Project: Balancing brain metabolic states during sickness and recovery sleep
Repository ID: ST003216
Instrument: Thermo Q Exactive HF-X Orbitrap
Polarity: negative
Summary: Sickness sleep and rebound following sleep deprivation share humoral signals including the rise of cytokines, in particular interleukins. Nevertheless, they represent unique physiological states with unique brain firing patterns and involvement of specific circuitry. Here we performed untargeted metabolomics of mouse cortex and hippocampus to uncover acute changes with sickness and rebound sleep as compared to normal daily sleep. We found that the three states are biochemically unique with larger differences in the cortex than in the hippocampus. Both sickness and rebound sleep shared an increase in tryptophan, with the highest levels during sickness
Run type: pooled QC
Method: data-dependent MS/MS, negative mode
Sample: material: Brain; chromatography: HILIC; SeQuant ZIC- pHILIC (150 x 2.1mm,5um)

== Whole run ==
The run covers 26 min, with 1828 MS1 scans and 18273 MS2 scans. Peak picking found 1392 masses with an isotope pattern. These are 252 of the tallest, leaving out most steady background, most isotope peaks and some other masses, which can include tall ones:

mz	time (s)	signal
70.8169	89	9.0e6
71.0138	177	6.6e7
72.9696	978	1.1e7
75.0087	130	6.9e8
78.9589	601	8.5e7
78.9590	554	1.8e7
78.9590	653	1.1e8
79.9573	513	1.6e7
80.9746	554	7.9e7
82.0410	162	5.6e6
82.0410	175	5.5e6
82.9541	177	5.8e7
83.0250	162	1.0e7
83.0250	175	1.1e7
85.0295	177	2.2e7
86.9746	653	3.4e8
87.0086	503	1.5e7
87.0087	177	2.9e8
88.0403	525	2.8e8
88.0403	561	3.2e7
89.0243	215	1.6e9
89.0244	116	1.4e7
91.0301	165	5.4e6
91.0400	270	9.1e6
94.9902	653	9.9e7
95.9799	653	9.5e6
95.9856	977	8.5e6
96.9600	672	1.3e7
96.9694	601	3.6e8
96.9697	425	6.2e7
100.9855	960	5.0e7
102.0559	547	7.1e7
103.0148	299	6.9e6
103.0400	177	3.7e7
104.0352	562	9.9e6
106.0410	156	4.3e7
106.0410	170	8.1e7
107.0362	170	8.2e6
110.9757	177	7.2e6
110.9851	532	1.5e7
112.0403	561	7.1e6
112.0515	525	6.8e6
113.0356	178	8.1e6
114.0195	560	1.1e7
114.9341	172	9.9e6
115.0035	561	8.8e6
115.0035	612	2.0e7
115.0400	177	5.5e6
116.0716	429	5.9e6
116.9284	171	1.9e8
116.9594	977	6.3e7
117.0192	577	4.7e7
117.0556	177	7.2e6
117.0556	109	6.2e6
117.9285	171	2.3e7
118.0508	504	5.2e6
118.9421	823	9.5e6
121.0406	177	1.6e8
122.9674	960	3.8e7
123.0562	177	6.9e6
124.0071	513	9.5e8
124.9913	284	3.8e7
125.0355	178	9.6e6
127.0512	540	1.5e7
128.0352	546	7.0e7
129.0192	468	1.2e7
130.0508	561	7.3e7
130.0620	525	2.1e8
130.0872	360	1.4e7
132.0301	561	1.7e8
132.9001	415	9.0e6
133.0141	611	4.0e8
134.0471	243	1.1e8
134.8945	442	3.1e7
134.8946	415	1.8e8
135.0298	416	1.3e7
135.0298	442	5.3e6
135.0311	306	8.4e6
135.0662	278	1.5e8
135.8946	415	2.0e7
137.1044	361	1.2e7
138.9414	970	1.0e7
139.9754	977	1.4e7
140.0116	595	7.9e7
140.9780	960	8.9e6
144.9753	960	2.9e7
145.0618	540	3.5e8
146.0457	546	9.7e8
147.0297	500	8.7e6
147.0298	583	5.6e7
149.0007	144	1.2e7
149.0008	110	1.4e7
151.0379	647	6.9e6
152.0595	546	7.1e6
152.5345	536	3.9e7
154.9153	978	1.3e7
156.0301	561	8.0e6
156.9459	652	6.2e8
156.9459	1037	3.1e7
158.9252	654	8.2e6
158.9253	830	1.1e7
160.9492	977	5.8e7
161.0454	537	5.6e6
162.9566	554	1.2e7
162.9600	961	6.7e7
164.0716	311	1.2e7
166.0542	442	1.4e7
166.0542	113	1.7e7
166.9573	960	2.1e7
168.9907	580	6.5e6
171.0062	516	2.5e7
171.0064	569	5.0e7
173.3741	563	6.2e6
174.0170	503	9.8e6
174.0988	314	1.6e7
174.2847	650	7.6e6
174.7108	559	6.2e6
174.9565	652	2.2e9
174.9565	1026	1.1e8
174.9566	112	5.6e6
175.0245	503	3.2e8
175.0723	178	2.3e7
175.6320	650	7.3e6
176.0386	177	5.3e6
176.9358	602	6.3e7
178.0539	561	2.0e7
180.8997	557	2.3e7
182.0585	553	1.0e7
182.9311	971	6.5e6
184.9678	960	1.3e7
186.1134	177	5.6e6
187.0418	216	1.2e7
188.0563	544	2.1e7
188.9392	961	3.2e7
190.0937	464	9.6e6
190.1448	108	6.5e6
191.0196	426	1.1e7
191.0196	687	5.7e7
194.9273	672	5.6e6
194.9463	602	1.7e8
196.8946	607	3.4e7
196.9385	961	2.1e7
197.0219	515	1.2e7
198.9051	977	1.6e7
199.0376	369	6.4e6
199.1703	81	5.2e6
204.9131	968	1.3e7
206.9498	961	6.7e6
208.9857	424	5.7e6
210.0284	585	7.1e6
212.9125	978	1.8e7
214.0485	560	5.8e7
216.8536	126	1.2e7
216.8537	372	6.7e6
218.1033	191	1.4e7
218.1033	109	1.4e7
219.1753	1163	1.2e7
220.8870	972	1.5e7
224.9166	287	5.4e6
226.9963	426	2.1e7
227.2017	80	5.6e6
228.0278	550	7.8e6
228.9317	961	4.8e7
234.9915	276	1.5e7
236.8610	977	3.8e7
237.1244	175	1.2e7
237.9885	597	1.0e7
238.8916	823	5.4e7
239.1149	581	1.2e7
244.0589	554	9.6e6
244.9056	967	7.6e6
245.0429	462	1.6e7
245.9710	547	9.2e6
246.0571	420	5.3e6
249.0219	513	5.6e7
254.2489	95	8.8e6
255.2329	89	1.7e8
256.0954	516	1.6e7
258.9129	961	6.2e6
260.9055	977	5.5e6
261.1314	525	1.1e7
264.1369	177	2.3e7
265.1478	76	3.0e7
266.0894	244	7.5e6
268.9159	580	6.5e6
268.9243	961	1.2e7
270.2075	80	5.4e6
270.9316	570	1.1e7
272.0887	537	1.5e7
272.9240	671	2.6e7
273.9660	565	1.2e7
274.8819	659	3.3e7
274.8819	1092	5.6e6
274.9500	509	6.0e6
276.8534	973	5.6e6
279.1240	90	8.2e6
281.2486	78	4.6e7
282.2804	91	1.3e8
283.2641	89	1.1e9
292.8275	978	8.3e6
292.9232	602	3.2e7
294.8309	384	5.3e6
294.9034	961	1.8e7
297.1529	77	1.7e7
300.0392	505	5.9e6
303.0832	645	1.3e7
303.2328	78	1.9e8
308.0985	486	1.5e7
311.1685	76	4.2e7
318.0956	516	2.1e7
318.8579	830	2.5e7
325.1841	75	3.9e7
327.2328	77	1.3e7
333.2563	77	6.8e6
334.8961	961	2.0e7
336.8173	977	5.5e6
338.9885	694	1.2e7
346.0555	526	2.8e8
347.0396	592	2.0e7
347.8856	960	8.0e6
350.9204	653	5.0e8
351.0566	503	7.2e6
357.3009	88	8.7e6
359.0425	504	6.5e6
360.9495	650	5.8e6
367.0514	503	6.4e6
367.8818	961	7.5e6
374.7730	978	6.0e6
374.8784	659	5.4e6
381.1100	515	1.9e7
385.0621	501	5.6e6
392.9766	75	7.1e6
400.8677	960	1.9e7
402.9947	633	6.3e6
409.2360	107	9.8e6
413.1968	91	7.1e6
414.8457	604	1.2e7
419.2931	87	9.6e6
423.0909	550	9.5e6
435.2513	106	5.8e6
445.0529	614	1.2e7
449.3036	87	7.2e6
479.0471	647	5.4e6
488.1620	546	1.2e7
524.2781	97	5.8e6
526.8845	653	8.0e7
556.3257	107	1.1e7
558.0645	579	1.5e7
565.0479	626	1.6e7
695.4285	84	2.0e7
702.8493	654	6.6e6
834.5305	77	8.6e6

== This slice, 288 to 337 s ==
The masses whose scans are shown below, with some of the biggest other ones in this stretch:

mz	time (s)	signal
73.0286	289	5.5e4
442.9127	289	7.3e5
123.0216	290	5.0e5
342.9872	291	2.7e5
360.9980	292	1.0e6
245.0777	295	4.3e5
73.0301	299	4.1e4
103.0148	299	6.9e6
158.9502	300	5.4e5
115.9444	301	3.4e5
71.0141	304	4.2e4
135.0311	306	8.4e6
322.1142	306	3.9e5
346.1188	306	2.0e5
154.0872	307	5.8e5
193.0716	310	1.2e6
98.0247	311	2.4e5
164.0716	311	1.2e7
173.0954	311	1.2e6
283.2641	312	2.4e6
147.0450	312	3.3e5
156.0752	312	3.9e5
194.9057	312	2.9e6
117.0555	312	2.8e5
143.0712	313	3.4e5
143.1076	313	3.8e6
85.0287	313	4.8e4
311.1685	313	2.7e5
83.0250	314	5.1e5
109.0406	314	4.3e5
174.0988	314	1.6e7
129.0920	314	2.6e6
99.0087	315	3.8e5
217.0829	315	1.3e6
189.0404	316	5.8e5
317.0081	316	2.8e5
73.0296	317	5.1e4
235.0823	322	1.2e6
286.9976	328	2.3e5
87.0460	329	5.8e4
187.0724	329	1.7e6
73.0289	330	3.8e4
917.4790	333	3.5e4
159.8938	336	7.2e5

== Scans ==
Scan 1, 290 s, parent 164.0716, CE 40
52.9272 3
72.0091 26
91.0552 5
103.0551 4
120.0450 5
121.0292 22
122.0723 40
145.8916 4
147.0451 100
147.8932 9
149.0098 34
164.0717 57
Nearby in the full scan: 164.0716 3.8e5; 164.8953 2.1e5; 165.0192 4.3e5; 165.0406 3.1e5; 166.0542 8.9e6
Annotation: Phenylalanine, NC(Cc1ccccc1)C(=O)O; C9H11NO2, [M-H]-. No standard was run. Confidence 0.95. Class: Carboxylic acids and derivatives.
Peaks: 72.0091: C2H2NO2- (loss of C7H8) | 91.0552: C7H7- (piece *Cc1ccccc1) | 120.0450: C7H6NO- (loss of C2H4O) | 121.0292: C7H5O2- (loss of C2H5N) | 147.0451: C9H7O2- (loss of NH3) | 164.0717: precursor
Chance of each structure for C9H11NO2 [M-H]-: Phenylalanine, NC(Cc1ccccc1)C(=O)O, p=0.95 | not listed, p=0.05

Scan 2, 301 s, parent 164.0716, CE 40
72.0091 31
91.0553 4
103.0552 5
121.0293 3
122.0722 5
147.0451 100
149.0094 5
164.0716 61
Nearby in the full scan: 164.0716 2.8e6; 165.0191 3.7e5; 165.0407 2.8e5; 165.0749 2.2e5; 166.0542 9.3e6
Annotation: Phenylalanine, NC(Cc1ccccc1)C(=O)O; C9H11NO2, [M-H]-. No standard was run. Confidence 0.97. Class: Carboxylic acids and derivatives.
Peaks: 72.0091: C2H2NO2- (loss of C7H8) | 103.0552: C8H7- (loss of CH3NO2) | 147.0451: C9H7O2- (loss of NH3) | 164.0716: precursor
Chance of each structure for C9H11NO2 [M-H]-: Phenylalanine, NC(Cc1ccccc1)C(=O)O, p=0.97 | not listed, p=0.03

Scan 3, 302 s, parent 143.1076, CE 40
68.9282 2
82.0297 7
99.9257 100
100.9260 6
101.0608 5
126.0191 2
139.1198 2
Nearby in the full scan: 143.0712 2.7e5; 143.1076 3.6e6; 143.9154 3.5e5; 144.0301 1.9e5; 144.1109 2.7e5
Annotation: C8H15O2-; most likely C8H16O2 as [M-H]-. No structure assigned. Much of the strong signal is not assigned to this ion.

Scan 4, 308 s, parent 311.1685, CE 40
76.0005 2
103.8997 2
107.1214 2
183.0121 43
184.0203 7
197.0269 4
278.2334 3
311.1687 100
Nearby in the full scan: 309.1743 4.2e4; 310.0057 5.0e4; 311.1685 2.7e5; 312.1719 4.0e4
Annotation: C17H27O3S-; most likely C17H28O3S as [M-H]-. No structure assigned. Confidence 0.97. Class: Benzene and substituted derivatives.
Peaks: 183.0121: C8H7O3S- (loss of C9H20) | 184.0203: C8H8O3S-• | 197.0269: C9H9O3S- (loss of C8H18) | 311.1687: precursor
Chance of each structure for C17H28O3S [M-H]-: 4-undecan-3-ylbenzenesulfonic acid, CCCCCCCCC(CC)c1ccc(S(=O)(=O)O)cc1, p=0.13 | 4-undecan-6-ylbenzenesulfonic acid, CCCCCC(CCCCC)c1ccc(S(=O)(=O)O)cc1, p=0.11 | C11-LAS, CCCCCCC(CCCC)c1ccc(S(=O)(=O)O)cc1, p=0.07 | 4-undecan-2-ylbenzenesulfonic acid, CCCCCCCCCC(C)c1ccc(S(=O)(=O)O)cc1, p=0.07 | not listed, p=0.62

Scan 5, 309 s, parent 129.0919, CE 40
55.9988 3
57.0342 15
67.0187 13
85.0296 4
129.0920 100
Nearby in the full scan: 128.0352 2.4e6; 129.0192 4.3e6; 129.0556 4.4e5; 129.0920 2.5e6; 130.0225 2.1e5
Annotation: C7H13O2-; most likely C7H14O2 as [M-H]-. No structure assigned. Confidence 0.98. Class: Fatty Acyls.
Peaks: 57.0342: C3H5O- (loss of C4H8O) | 67.0187: C4H3O- | 85.0296: C4H5O2- (loss of C3H8) | 129.0920: precursor

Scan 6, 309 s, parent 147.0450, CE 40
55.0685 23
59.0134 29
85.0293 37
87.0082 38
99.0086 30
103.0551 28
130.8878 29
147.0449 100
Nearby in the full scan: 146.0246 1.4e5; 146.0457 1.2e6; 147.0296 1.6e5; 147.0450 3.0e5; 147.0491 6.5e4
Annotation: This mass peaks at the same time as that of scan 1, which has this ion among its fragments, so it may be a piece formed before the scan. Without that clue: The ion is C9H7O2-.

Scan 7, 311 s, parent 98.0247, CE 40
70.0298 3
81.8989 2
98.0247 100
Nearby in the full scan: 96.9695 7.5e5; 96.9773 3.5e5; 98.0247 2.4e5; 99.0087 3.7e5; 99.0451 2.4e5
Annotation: C4H4NO2-; most likely C4H5NO2 as [M-H]-. No structure assigned. Confidence 0.84.
Peaks: 70.0298: C3H4NO- (loss of CO) | 98.0247: precursor
Chance of each structure for C4H5NO2 [M-H]-: Succinimide, O=C1CCC(=O)N1, p=0.15 | not listed, p=0.85

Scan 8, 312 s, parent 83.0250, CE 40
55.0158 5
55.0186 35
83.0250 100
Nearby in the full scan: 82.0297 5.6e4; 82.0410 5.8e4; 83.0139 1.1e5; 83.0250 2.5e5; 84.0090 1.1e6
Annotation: The ion is C3H3N2O-. A better scan would help confirm this.

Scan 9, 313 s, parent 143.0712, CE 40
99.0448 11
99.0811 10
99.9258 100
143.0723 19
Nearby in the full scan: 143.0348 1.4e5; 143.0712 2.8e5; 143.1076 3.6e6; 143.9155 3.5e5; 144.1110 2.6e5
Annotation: The ion is C7H11O3-. The spectrum may be mixed.

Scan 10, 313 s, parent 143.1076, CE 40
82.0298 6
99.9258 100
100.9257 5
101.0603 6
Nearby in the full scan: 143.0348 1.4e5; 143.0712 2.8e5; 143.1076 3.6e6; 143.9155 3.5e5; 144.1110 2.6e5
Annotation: C8H15O2-; most likely C8H16O2 as [M-H]-. No structure assigned. Much of the strong signal is not assigned to this ion.

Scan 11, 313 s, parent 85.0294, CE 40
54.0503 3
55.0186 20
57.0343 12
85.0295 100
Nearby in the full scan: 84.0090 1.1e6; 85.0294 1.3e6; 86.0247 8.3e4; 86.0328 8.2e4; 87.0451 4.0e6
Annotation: C4H5O2-; most likely C4H6O2 as [M-H]-. No structure assigned. Confidence 0.97.
Peaks: 55.0186: C3H3O- (loss of CH2O) | 57.0343: C3H5O- (loss of CO) | 85.0295: precursor
Chance of each structure for C4H6O2 [M-H]-: Cyclopropane carboxylic acid, O=C(O)C1CC1, p=0.32 | 3-methyl-2H-oxet-4-ol, CC1=C(O)OC1, p=0.05 | Penitricin, O=C1CC1CO, p=0.04 | not listed, p=0.59

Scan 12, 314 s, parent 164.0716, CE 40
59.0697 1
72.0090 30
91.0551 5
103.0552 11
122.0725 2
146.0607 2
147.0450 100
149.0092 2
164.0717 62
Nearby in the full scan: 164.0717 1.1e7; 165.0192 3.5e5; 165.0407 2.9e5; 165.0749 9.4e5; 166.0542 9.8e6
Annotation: Phenylalanine, NC(Cc1ccccc1)C(=O)O; C9H11NO2, [M-H]-. No standard was run. Confidence 0.97. Class: Carboxylic acids and derivatives.
Peaks: 72.0090: C2H2NO2- (loss of C7H8) | 91.0551: C7H7- (piece *Cc1ccccc1) | 103.0552: C8H7- (loss of CH3NO2) | 147.0450: C9H7O2- (loss of NH3) | 164.0717: precursor
Chance of each structure for C9H11NO2 [M-H]-: Phenylalanine, NC(Cc1ccccc1)C(=O)O, p=0.97 | not listed, p=0.03

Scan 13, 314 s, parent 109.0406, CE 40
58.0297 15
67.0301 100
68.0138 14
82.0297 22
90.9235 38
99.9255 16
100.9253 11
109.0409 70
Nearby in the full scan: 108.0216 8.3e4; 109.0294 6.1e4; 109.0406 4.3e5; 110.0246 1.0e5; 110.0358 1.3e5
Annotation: C5H5N2O-; most likely C5H6N2O as [M-H]-. No structure assigned. Confidence 0.97.
Peaks: 67.0301: C3H3N2- (loss of C2H2O) | 68.0138: C3H2NO- (loss of C2H3N) | 82.0297: C4H4NO- (loss of HCN) | 109.0409: precursor

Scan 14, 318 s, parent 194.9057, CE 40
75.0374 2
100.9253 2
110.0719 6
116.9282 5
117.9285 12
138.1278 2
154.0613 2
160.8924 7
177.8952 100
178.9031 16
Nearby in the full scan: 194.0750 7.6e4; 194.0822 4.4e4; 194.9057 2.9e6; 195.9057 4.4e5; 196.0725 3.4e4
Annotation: Likely inorganic or metal-containing ion. Confidence 0.80.

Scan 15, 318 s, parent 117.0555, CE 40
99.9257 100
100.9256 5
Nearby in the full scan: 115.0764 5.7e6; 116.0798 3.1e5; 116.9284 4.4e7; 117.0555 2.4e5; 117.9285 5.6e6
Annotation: Best ion formula, uncertain: C5H9O3-. Another ion of the same compound would help confirm this. The spectrum may be mixed.

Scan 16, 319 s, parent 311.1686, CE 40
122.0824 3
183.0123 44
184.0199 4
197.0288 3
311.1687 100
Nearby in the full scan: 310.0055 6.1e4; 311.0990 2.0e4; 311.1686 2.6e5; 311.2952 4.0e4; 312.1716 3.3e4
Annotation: C17H27O3S-; most likely C17H28O3S as [M-H]-. No structure assigned. Confidence 0.99. Class: Benzene and substituted derivatives.
Peaks: 183.0123: C8H7O3S- (loss of C9H20) | 311.1687: precursor
Chance of each structure for C17H28O3S [M-H]-: 4-undecan-3-ylbenzenesulfonic acid, CCCCCCCCC(CC)c1ccc(S(=O)(=O)O)cc1, p=0.13 | 4-undecan-6-ylbenzenesulfonic acid, CCCCCC(CCCCC)c1ccc(S(=O)(=O)O)cc1, p=0.11 | C11-LAS, CCCCCCC(CCCC)c1ccc(S(=O)(=O)O)cc1, p=0.07 | 4-undecan-2-ylbenzenesulfonic acid, CCCCCCCCCC(C)c1ccc(S(=O)(=O)O)cc1, p=0.07 | not listed, p=0.62

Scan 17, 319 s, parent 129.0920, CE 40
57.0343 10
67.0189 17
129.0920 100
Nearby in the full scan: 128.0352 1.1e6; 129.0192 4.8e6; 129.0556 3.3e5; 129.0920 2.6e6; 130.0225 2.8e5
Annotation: C7H13O2-; most likely C7H14O2 as [M-H]-. No structure assigned. Confidence 0.89. The spectrum may be mixed.
Peaks: 57.0343: C3H5O- (loss of C4H8O) | 67.0189: C4H3O- | 129.0920: precursor

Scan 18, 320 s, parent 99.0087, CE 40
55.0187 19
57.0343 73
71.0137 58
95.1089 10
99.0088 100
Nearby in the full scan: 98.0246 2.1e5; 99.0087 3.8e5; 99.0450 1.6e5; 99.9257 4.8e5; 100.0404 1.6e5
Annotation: C4H3O3-; most likely C4H4O3 as [M-H]-. No structure assigned.

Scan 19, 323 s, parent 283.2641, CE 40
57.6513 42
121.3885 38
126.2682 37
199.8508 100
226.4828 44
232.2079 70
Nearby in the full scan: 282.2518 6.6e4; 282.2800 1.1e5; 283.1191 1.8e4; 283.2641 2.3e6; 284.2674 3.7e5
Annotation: The ion is C18H35O2-. A better scan would help confirm this. Much of the strong signal is not assigned to this ion.

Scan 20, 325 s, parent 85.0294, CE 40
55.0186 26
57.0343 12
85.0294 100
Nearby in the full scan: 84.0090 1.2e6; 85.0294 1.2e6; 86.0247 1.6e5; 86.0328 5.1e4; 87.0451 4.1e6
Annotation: Tentatively Methacrylic acid, C=C(C)C(=O)O (C4H6O2, [M-H]-). Confidence 0.53.
Peaks: 55.0186: C3H3O- (loss of CH2O) | 57.0343: C3H5O- (loss of CO) | 85.0294: precursor
Chance of each structure for C4H6O2 [M-H]-: Methacrylic acid, C=C(C)C(=O)O, p=0.53 | Crotonic acid, CC=CC(=O)O, p=0.14 | not listed, p=0.33

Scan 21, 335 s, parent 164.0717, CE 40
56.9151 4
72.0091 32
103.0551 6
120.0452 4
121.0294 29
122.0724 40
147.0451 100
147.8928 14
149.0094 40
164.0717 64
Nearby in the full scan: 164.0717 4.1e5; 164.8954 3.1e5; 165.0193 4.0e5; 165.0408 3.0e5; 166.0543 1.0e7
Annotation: Phenylalanine, NC(Cc1ccccc1)C(=O)O; C9H11NO2, [M-H]-. No standard was run. Confidence 0.95. Class: Carboxylic acids and derivatives.
Peaks: 72.0091: C2H2NO2- (loss of C7H8) | 103.0551: C8H7- (loss of CH3NO2) | 120.0452: C7H6NO- (loss of C2H4O) | 121.0294: C7H5O2- (loss of C2H5N) | 147.0451: C9H7O2- (loss of NH3) | 164.0717: precursor
Chance of each structure for C9H11NO2 [M-H]-: Phenylalanine, NC(Cc1ccccc1)C(=O)O, p=0.95 | not listed, p=0.05

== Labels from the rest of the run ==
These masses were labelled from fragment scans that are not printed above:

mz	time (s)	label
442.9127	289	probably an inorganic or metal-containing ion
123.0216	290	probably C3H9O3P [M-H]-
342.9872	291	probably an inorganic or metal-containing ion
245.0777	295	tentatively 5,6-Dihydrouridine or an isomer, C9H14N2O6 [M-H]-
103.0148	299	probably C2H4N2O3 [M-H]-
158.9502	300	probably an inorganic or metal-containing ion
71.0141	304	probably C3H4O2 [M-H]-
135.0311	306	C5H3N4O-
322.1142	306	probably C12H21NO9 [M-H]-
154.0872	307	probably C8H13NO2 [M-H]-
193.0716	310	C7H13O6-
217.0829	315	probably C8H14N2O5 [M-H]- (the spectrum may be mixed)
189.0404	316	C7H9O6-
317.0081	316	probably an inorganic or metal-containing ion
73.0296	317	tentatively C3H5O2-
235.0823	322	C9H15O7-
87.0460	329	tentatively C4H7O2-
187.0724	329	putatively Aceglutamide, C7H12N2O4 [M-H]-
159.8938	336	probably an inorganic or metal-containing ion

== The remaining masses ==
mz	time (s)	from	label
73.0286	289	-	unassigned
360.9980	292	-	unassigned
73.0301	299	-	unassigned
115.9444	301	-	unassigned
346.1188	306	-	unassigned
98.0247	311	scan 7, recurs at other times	probably C4H5NO2 [M-H]- (perhaps background, or a peak's tail)
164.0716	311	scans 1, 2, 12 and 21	Phenylalanine, C9H11NO2 [M-H]-
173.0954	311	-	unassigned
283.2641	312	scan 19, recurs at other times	probably C18H35O2- (the spectrum may be mixed) (perhaps background, or a peak's tail)
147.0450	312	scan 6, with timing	C9H7O2-, probably an in-source fragment of the molecule that gives 164.0716 (Phenylalanine)
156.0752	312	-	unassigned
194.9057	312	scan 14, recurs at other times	probably an inorganic or metal-containing ion (perhaps background, or a peak's tail)
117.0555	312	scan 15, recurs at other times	tentatively C5H9O3- (the spectrum may be mixed) (perhaps background, or a peak's tail)
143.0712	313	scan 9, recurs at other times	probably C7H11O3- (the spectrum may be mixed) (perhaps background, or a peak's tail)
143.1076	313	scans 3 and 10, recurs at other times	probably C8H16O2 [M-H]- (the spectrum may be mixed) (perhaps background, or a peak's tail)
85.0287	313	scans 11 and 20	tentatively Methacrylic acid, C4H6O2 [M-H]-, usually a lab contaminant
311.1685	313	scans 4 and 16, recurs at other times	probably C17H28O3S [M-H]- (perhaps background, or a peak's tail)
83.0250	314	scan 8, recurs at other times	probably C3H3N2O- (perhaps background, or a peak's tail)
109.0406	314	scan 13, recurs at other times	probably C5H6N2O [M-H]- (perhaps background, or a peak's tail)
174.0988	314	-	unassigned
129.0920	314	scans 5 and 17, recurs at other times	probably C7H14O2 [M-H]- (perhaps background, or a peak's tail)
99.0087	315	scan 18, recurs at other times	probably C4H4O3 [M-H]- (perhaps background, or a peak's tail)
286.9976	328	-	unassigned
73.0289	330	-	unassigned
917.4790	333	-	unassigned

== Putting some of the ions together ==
- At 311 s, 2 masses probably come from one molecule, Phenylalanine (C9H11NO2): 164.0716 [M-H]- and 147.0450 fragment.